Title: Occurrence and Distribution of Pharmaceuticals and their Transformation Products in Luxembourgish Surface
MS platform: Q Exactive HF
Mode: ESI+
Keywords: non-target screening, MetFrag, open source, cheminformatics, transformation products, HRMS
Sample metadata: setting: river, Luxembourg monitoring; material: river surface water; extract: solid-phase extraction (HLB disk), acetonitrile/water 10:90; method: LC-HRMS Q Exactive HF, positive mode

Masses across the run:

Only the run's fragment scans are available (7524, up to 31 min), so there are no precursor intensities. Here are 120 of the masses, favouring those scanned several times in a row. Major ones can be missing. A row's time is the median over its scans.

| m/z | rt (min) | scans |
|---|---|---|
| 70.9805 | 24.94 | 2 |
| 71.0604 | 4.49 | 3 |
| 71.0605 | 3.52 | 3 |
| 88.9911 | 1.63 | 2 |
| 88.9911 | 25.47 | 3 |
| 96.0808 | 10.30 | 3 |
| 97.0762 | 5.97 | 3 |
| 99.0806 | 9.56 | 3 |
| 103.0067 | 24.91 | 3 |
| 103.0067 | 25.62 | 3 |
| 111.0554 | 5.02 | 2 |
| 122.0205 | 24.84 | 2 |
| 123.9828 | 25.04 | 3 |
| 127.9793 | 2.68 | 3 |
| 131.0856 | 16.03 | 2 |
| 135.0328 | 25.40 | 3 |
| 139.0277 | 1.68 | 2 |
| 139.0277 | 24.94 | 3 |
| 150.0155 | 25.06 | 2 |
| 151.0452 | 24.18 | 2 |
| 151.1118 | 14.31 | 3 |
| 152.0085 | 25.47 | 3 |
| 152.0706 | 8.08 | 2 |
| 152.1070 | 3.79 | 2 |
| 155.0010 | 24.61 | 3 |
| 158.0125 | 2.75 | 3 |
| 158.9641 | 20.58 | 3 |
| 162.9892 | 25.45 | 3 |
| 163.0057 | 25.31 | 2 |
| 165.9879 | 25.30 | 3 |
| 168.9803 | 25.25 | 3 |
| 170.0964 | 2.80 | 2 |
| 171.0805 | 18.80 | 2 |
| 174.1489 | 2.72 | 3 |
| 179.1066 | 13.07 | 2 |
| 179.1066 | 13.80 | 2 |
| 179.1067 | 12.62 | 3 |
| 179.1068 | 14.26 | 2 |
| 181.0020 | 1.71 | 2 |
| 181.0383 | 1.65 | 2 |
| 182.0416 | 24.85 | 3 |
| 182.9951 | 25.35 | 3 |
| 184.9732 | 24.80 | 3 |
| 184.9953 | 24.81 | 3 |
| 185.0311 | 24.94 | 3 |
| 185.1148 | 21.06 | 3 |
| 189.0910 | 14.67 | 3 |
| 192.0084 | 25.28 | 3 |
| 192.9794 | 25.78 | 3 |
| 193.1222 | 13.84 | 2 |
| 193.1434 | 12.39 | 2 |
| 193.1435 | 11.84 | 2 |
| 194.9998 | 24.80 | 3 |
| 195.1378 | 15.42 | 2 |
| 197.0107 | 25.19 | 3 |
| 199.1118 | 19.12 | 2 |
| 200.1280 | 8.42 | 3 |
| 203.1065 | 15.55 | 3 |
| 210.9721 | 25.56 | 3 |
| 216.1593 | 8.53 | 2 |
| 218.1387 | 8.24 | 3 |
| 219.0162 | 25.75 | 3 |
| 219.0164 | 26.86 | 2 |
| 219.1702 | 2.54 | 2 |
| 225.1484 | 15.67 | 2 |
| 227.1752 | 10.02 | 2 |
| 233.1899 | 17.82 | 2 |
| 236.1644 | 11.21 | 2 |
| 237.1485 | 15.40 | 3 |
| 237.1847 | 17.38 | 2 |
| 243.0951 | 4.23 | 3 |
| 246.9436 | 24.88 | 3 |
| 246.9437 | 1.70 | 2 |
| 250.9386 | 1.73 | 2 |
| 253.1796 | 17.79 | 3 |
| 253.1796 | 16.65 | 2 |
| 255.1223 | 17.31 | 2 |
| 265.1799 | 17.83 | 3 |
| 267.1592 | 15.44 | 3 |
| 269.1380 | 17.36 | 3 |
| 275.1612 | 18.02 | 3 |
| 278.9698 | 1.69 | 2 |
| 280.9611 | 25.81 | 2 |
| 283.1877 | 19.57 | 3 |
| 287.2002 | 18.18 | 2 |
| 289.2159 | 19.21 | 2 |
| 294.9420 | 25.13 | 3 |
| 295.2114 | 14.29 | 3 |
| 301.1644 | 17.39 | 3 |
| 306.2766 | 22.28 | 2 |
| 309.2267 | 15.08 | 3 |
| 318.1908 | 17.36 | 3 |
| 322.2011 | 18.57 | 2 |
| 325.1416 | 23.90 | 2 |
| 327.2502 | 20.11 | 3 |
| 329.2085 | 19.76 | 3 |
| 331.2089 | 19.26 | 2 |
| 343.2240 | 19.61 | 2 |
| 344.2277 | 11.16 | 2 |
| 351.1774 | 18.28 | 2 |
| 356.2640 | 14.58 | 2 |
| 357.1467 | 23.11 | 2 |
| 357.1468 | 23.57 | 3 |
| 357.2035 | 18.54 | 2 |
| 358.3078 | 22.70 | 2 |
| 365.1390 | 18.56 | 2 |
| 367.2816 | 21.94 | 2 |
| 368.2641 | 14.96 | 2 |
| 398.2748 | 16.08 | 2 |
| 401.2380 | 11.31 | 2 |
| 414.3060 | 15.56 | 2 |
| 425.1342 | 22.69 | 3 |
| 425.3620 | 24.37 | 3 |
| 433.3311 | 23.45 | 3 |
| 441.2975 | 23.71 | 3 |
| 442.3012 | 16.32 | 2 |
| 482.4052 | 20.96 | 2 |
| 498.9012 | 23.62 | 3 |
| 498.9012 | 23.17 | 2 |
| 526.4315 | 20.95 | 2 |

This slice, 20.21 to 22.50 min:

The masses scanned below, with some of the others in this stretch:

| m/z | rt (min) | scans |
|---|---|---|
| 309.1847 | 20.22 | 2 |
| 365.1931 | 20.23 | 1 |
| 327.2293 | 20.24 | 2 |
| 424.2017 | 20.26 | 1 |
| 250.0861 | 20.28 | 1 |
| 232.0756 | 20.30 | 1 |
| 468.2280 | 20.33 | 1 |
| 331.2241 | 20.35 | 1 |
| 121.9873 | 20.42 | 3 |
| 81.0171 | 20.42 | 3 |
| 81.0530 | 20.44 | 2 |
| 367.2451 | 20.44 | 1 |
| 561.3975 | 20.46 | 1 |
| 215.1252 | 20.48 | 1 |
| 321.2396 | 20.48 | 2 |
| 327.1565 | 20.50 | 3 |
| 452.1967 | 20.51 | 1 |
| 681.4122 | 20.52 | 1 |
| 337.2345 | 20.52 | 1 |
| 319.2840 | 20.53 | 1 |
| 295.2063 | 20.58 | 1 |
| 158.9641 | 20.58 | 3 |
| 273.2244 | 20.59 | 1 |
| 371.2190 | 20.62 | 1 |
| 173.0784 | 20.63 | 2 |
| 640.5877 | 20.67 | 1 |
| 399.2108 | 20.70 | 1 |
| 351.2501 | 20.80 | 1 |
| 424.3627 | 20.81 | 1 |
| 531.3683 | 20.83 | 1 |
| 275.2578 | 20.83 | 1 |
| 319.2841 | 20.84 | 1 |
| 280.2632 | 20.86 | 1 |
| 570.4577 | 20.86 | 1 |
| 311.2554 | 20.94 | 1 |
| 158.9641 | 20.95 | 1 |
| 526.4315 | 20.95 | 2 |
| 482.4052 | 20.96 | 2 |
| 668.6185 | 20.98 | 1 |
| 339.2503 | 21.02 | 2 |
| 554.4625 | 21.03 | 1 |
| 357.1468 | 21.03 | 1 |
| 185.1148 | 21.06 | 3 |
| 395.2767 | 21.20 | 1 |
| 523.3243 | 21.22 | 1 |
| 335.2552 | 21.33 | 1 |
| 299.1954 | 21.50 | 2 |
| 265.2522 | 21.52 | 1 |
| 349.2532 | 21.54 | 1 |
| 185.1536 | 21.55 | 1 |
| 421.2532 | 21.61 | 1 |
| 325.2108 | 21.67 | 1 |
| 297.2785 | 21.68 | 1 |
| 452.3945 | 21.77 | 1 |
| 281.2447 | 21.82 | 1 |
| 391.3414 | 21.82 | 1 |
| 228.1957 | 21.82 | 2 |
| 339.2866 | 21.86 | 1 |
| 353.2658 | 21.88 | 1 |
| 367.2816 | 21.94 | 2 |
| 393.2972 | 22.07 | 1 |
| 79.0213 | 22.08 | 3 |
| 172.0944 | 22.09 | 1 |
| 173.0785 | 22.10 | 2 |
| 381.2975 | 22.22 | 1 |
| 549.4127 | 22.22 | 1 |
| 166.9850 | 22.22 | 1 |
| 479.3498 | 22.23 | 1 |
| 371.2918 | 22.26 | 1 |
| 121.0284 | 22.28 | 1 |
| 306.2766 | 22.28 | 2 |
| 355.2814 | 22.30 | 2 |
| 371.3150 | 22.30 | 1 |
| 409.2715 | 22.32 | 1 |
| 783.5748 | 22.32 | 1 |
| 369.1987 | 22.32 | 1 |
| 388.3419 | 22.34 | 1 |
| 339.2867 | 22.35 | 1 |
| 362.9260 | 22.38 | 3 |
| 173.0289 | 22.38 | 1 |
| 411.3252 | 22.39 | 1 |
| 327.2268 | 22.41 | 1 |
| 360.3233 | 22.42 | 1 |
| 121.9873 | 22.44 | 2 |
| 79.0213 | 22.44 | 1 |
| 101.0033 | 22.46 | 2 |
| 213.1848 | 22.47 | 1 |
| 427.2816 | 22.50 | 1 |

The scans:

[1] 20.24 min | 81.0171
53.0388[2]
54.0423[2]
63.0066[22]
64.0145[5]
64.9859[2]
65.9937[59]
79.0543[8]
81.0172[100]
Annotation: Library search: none. Formula: undetermined. Neutral losses: H2O to 63.0066.

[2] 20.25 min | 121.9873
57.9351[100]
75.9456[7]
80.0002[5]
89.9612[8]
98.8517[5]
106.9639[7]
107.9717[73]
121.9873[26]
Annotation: Likely inorganic or metal-containing ion. (p = 0.80)

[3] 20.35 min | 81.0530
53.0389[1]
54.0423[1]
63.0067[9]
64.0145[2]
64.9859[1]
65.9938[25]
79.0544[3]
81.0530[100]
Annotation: Tentative composition C5H6N+. The selected precursor is its M+1 isotope peak.

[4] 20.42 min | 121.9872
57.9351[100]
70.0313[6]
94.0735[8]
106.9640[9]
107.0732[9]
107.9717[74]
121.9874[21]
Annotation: Likely inorganic or metal-containing ion. (p = 0.80)

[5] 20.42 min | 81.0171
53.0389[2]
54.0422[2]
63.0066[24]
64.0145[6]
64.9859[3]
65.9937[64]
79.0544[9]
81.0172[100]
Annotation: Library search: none. Formula: undetermined. Neutral losses: H2O to 63.0066.

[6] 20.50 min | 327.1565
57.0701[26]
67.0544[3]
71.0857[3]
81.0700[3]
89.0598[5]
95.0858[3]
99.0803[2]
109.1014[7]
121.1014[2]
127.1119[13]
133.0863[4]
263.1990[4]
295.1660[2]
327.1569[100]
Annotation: Tentative composition C18H24NaO4+. (p = 0.59).
Assigned peaks: m/z 57.0701 C4H9+; m/z 67.0544 C5H7+; m/z 71.0857 C5H11+; m/z 81.0700 C6H9+; m/z 95.0858 C7H11+; m/z 99.0803 C6H11O+; m/z 109.1014 C8H13+; m/z 121.1014 C9H13+; m/z 127.1119 C8H15O+; m/z 327.1569 C18H24NaO4+ (precursor)

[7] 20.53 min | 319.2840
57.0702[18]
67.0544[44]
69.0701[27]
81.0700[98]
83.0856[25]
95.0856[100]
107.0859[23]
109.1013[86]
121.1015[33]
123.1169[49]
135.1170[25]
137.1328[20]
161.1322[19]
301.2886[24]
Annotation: C18H39O4+; most likely C18H38O4 as [M+H]+. No structure assigned. (p = 0.81).
Assigned peaks: m/z 57.0702 C4H9+; m/z 67.0544 C5H7+; m/z 69.0701 C5H9+; m/z 81.0700 C6H9+; m/z 83.0856 C6H11+; m/z 95.0856 C7H11+; m/z 107.0859 C8H11+; m/z 109.1013 C8H13+; m/z 121.1015 C9H13+; m/z 123.1169 C9H15+; m/z 135.1170 C10H15+; m/z 137.1328 C10H17+; m/z 161.1322 C12H17+

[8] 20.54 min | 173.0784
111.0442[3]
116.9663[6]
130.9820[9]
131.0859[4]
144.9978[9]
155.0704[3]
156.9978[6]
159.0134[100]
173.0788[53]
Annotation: Tentative composition C6H14NaO4+. Another ion of the same compound would help confirm this. Much of the strong signal is not assigned to this ion.

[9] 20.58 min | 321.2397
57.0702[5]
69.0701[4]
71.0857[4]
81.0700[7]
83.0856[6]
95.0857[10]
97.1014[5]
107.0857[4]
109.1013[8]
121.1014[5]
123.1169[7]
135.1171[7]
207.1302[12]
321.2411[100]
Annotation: Tentative composition C18H34NaO3+. Another ion of the same compound would help confirm this. (p = 0.59).
Assigned peaks: m/z 57.0702 C4H9+; m/z 69.0701 C5H9+; m/z 71.0857 C5H11+; m/z 81.0700 C6H9+; m/z 83.0856 C6H11+; m/z 95.0857 C7H11+; m/z 97.1014 C7H13+; m/z 107.0857 C8H11+; m/z 109.1013 C8H13+; m/z 121.1014 C9H13+; m/z 123.1169 C9H15+; m/z 135.1171 C10H15+; m/z 321.2411 C18H34NaO3+ (precursor)

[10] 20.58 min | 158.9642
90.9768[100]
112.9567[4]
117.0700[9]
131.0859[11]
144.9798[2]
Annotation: Likely salt cluster ion. (p = 0.80)

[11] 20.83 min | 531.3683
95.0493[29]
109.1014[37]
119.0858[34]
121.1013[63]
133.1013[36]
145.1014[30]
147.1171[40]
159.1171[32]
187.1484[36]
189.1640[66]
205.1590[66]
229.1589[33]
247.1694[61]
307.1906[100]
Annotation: Composition C32H51O6+; not identified further. (p = 0.94).
Assigned peaks: m/z 95.0493 C6H7O+; m/z 109.1014 C8H13+; m/z 119.0858 C9H11+; m/z 121.1013 C9H13+; m/z 133.1013 C10H13+; m/z 145.1014 C11H13+; m/z 147.1171 C11H15+; m/z 159.1171 C12H15+; m/z 187.1484 C14H19+; m/z 189.1640 C14H21+; m/z 205.1590 C14H21O+; m/z 229.1589 C16H21O+; m/z 247.1694 C16H23O2+; m/z 307.1906 C18H27O4+

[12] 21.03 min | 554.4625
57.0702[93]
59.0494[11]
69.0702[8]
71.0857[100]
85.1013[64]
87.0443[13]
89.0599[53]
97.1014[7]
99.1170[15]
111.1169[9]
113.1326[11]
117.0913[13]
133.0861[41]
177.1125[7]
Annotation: Level 3: related to the [M+NH4]+ ion of Polidocanol, CCCCCCCCCCCCOCCOCCOCCOCCOCCOCCOCCOCCOCCO, with -CH2O2 (-46.0055 Da). Formula C29H60O8, [M+NH4]+. The formula is firmer than the structure.
Assigned peaks: m/z 57.0702 C4H9+; m/z 69.0702 C5H9+; m/z 71.0857 C5H11+; m/z 85.1013 C6H13+; m/z 87.0443 C4H7O2+; m/z 97.1014 C7H13+; m/z 99.1170 C7H15+; m/z 111.1169 C8H15+; m/z 113.1326 C8H17+; m/z 117.0913 C6H13O2+

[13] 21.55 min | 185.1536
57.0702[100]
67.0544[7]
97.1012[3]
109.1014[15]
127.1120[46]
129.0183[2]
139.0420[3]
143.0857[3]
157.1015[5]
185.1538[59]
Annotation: Composition C11H21O2+; not identified further. (p = 1.00).
Assigned peaks: m/z 57.0702 C4H9+; m/z 67.0544 C5H7+; m/z 109.1014 C8H13+ loss of C3H8O2; m/z 127.1120 C8H15O+ loss of C3H6O; m/z 185.1538 C11H21O2+ (precursor)

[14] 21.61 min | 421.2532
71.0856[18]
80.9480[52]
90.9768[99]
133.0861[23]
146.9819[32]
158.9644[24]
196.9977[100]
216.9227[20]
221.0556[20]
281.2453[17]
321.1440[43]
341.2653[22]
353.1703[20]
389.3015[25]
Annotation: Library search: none. Formula: undetermined. Low-mass fragments fit 133.0861 C6H13O3+, 71.0856 C5H11+.

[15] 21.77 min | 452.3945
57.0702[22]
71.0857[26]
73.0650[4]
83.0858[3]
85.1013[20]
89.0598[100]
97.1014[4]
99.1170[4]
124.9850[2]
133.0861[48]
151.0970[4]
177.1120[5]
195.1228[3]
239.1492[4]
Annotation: Tentatively CCCCCCCCCCCCCCOCCOCCOCCOCCOCCO or a related isomer (C24H50O6, [M+NH4]+). (p = 0.66).
Assigned peaks: m/z 57.0702 C4H9+; m/z 71.0857 C5H11+; m/z 73.0650 C4H9O+; m/z 85.1013 C6H13+; m/z 97.1014 C7H13+; m/z 99.1170 C7H15+; m/z 239.1492 C10H23O6+

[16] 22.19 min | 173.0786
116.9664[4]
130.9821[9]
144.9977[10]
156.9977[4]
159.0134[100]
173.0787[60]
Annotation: Tentative composition C6H14NaO4+. Another ion of the same compound would help confirm this. Much of the strong signal is not assigned to this ion.

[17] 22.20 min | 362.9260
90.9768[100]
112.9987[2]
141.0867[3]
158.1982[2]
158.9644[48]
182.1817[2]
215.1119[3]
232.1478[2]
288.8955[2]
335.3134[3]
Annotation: Likely salt cluster ion. (p = 0.65)

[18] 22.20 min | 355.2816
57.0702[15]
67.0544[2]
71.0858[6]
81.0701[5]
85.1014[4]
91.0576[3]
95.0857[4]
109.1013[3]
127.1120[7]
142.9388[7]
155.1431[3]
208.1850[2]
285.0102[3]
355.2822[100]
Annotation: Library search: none. Formula: undetermined. Low-mass fragments fit 127.1120 C8H15O+, 109.1013 C8H13+, 95.0857 C7H11+, 85.1014 C6H13+, 81.0701 C6H9+, 71.0858 C5H11+, 67.0544 C5H7+, 57.0702 C4H9+.

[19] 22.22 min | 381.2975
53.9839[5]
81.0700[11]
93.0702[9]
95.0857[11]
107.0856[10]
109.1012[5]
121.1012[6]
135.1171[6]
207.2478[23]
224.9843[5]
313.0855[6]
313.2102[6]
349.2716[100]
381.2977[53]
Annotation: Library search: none. Formula candidates: C21H42NaO4+ 0.12. Neutral losses: CH4O to 349.2716. Low-mass fragments fit 135.1171 C10H15+, 121.1012 C9H13+, 109.1012 C8H13+, 107.0856 C8H11+, 95.0857 C7H11+, 93.0702 C7H9+, 81.0700 C6H9+.

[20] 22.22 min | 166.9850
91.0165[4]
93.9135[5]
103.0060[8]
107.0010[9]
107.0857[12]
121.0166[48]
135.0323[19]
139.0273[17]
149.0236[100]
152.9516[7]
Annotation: Likely inorganic or metal-containing ion. This scan alone may not settle the call. (p = 0.78)

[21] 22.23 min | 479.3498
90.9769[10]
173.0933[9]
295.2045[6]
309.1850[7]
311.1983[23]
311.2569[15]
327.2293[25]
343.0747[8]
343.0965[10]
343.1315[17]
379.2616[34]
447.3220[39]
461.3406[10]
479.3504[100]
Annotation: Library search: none. Formula: undetermined. Neutral losses: H2O to 461.3406.

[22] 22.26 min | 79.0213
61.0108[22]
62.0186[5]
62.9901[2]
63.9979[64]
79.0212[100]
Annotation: Best structure, with high confidence: Dimethyl sulfoxide, C[S+](C)[O-] (C2H6OS, [M+H]+). (p = 0.90).
Assigned peaks: m/z 61.0108 C2H5S+ loss of H2O; m/z 79.0212 C2H7OS+ (precursor)
Structure candidates for C2H6OS [M+H]+, most likely first: Dimethyl sulfoxide, C[S+](C)[O-] 0.90; not listed 0.10

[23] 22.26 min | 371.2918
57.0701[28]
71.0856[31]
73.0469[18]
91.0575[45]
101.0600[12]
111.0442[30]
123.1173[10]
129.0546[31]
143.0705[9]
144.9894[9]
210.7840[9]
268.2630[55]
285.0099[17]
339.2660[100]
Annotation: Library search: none. Formula: undetermined. Neutral losses: CH4O to 339.2660. Low-mass fragments fit 143.0705 C7H11O3+, 123.1173 C9H15+, 101.0600 C5H9O2+, 71.0856 C5H11+, 57.0701 C4H9+.

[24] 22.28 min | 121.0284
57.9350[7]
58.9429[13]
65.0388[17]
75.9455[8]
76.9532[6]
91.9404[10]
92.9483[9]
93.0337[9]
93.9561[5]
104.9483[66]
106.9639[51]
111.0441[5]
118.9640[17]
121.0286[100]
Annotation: Tentative composition C7H5O2+.

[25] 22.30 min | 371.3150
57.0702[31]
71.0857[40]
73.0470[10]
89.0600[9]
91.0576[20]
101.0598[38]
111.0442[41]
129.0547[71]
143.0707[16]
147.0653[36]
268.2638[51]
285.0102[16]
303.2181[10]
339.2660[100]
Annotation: Composition C22H43O4+; not identified further. (p = 0.96).
Assigned peaks: m/z 57.0702 C4H9+; m/z 71.0857 C5H11+; m/z 101.0598 C5H9O2+; m/z 111.0442 C6H7O2+; m/z 129.0547 C6H9O3+; m/z 143.0707 C7H11O3+; m/z 147.0653 C6H11O4+

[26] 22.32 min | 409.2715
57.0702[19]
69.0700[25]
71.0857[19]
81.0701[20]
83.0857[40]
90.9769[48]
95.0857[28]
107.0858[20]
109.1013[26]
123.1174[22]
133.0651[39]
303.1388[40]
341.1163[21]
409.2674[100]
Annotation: Tentative composition C22H42KO4+. Another ion of the same compound would help confirm this.

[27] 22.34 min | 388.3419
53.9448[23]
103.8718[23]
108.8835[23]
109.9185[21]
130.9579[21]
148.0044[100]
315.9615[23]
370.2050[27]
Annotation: Composition C22H46NO4+; not identified further. This scan alone may not settle the call.

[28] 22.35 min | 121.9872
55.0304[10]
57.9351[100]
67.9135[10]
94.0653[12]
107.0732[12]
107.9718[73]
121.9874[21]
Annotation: Likely inorganic or metal-containing ion. (p = 0.80)

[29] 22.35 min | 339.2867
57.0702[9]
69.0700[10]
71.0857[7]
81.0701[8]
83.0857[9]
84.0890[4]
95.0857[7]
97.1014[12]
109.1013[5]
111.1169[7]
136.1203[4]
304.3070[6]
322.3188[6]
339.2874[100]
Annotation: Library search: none. Formula: undetermined. Low-mass fragments fit 111.1169 C8H15+, 109.1013 C8H13+, 97.1014 C7H13+, 95.0857 C7H11+, 83.0857 C6H11+, 81.0701 C6H9+, 71.0857 C5H11+, 69.0700 C5H9+, 57.0702 C4H9+.

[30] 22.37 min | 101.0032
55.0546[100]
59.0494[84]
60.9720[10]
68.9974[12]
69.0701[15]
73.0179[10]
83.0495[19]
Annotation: Composition C2H6NaOS+; not identified further. Another ion of the same compound would help confirm this.

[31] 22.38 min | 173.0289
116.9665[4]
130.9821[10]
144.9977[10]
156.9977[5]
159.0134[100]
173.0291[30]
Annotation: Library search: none. Formula: undetermined. Neutral losses: C2H4 to 144.9977, C3H6 to 130.9821.

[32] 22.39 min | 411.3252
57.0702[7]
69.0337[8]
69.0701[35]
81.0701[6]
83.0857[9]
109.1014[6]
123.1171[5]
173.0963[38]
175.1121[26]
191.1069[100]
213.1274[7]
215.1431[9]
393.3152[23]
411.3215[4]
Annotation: C28H43O2+; most likely C28H42O2 as [M+H]+. No structure assigned. (p = 0.88).
Assigned peaks: m/z 57.0702 C4H9+; m/z 69.0337 C4H5O+; m/z 69.0701 C5H9+; m/z 81.0701 C6H9+; m/z 83.0857 C6H11+; m/z 109.1014 C8H13+; m/z 123.1171 C9H15+; m/z 173.0963 C12H13O+; m/z 175.1121 C12H15O+; m/z 191.1069 C12H15O2+; m/z 213.1274 C15H17O+; m/z 215.1431 C15H19O+; m/z 393.3152 C28H41O+ loss of H2O
Structure candidates, most likely first: CC(C)C(C)C=CC(C)C1CCC2C3=C(CCC21C)C1(C)CCC(O)CC1=CC3=O as [M+H]+ 0.44; Ergosterol peroxide, CC(C)C(C)C=CC(C)C1CCC2C1(C)CCC1C23C=CC2(CC(O)CCC12C)OO3 as [M+H-H2O]+ 0.04; not listed 0.52

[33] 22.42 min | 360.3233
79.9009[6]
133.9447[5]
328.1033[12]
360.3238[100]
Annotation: Composition C22H43NNaO+; not identified further. Another ion of the same compound would help confirm this.

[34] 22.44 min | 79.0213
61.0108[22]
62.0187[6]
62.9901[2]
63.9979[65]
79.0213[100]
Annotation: Best structure, with high confidence: Dimethyl sulfoxide, C[S+](C)[O-] (C2H6OS, [M+H]+). (p = 0.90).
Assigned peaks: m/z 61.0108 C2H5S+ loss of H2O; m/z 79.0213 C2H7OS+ (precursor)
Structure candidates for C2H6OS [M+H]+, most likely first: Dimethyl sulfoxide, C[S+](C)[O-] 0.90; not listed 0.10

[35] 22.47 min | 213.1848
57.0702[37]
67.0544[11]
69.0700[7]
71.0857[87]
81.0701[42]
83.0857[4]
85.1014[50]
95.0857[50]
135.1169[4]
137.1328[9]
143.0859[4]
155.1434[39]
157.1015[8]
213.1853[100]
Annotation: Composition C13H25O2+; not identified further. (p = 1.00).
Assigned peaks: m/z 57.0702 C4H9+; m/z 67.0544 C5H7+; m/z 69.0700 C5H9+; m/z 71.0857 C5H11+; m/z 81.0701 C6H9+; m/z 83.0857 C6H11+; m/z 85.1014 C6H13+; m/z 95.0857 C7H11+; m/z 135.1169 C10H15+; m/z 137.1328 C10H17+ loss of C3H8O2; m/z 155.1434 C10H19O+ loss of C3H6O; m/z 213.1853 C13H25O2+ (precursor)

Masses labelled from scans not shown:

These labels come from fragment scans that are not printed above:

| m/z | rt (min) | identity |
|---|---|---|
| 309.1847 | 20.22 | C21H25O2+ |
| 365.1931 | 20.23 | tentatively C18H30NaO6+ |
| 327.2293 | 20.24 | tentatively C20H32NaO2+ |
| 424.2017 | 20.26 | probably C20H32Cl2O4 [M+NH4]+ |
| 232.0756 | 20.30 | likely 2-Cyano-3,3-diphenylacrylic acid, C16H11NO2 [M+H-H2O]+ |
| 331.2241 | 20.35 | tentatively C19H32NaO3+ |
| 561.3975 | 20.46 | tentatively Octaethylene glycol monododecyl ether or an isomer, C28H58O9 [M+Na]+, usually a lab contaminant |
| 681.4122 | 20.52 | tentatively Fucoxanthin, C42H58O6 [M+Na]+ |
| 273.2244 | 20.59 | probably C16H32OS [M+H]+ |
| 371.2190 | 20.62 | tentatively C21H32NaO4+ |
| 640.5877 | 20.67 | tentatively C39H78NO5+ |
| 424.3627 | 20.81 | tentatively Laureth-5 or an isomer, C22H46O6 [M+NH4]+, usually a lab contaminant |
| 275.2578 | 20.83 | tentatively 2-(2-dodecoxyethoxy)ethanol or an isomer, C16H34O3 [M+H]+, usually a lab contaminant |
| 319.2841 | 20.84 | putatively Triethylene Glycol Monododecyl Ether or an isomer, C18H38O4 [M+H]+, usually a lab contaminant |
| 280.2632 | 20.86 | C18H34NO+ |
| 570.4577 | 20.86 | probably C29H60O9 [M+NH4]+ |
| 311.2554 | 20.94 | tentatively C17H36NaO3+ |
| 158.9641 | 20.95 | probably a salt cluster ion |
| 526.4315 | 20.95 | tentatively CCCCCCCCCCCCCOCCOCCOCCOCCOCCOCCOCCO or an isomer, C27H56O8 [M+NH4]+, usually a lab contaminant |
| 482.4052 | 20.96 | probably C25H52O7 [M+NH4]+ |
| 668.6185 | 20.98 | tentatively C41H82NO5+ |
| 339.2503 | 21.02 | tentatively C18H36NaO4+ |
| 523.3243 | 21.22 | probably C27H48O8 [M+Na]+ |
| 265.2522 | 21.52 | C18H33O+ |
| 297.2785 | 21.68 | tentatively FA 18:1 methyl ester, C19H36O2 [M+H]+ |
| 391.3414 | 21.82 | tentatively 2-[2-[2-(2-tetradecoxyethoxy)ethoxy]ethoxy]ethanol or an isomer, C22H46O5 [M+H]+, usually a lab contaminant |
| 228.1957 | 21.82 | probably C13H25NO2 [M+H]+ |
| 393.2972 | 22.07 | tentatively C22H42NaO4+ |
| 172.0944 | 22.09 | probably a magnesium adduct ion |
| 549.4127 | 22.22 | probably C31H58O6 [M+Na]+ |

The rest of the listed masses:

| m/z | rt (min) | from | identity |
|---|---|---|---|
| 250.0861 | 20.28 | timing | probably [M+H]+ of the molecule that gives 232.0756 (likely 2-Cyano-3,3-diphenylacrylic acid) |
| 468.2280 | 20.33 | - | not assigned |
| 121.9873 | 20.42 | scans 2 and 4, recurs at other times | probably an inorganic or metal-containing ion (perhaps background, or a peak's tail) |
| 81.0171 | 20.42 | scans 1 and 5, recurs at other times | not assigned (perhaps background, or a peak's tail) |
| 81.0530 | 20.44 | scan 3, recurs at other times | perhaps an isotope peak of C5H6N+ (perhaps background, or a peak's tail) |
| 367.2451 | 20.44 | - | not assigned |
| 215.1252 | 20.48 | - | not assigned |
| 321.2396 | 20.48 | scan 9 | tentatively C18H34NaO3+ |
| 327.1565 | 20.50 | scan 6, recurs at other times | tentatively C18H24NaO4+ (perhaps background, or a peak's tail) |
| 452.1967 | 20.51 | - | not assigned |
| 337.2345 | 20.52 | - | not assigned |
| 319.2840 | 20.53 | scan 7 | probably C18H38O4 [M+H]+ |
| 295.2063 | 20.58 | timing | probably [M+Na]+ of the molecule that gives 273.2244 (C16H32OS) |
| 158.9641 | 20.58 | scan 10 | probably a salt cluster ion |
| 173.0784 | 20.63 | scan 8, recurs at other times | tentatively C6H14NaO4+ (the spectrum may be mixed) (perhaps background, or a peak's tail) |
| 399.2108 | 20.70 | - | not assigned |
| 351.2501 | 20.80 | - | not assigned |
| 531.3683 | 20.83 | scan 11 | C32H51O6+ |
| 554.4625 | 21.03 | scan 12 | probably C29H60O8 [M+NH4]+ |
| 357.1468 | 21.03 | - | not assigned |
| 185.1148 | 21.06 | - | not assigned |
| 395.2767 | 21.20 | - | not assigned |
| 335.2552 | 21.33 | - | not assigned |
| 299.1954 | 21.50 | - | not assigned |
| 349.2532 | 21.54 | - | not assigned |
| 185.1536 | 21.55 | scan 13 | C11H21O2+ |
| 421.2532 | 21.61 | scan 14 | not assigned |
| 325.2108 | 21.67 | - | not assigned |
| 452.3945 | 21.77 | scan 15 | tentatively CCCCCCCCCCCCCCOCCOCCOCCOCCOCCO or an isomer, C24H50O6 [M+NH4]+, usually a lab contaminant |
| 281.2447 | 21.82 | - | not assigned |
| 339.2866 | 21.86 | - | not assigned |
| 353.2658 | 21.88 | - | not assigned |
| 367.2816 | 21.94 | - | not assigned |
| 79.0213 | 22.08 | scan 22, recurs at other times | Dimethyl sulfoxide, C2H6OS [M+H]+, usually a lab contaminant (perhaps background, or a peak's tail) |
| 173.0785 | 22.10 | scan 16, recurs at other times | tentatively C6H14NaO4+ (the spectrum may be mixed) (perhaps background, or a peak's tail) |
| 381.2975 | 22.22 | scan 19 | not assigned |
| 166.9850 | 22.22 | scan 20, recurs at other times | probably an inorganic or metal-containing ion (perhaps background, or a peak's tail) |
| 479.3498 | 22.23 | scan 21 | not assigned |
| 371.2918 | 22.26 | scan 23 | not assigned |
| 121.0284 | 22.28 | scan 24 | tentatively C7H5O2+ |
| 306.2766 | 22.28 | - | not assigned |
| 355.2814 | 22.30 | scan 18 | not assigned |
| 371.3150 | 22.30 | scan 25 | C22H43O4+ |
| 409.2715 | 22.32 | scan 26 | tentatively C22H42KO4+ |
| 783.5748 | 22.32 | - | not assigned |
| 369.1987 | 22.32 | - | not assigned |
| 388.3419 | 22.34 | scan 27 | probably C22H46NO4+ |
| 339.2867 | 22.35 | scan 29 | not assigned |
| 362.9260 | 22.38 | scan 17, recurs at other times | probably a salt cluster ion (perhaps background, or a peak's tail) |
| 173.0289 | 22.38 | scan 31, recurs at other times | not assigned (perhaps background, or a peak's tail) |
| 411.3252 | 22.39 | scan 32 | probably C28H42O2 [M+H]+ |
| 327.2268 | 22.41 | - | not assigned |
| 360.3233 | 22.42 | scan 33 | probably C22H43NNaO+ |
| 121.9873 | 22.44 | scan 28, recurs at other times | probably an inorganic or metal-containing ion (perhaps background, or a peak's tail) |
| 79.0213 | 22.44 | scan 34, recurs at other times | Dimethyl sulfoxide, C2H6OS [M+H]+, usually a lab contaminant (perhaps background, or a peak's tail) |
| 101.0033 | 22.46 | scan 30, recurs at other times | probably C2H6NaOS+ (perhaps background, or a peak's tail) |
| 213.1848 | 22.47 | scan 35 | C13H25O2+ |
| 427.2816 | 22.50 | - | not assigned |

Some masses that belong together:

- At 20.30 min, 2 masses probably come from one molecule, likely 2-Cyano-3,3-diphenylacrylic acid (C16H11NO2): 232.0756 [M+H-H2O]+ and 250.0861 [M+H]+.
- At 20.59 min, 2 masses probably come from one molecule, C16H32OS: 273.2244 [M+H]+ and 295.2063 [M+Na]+.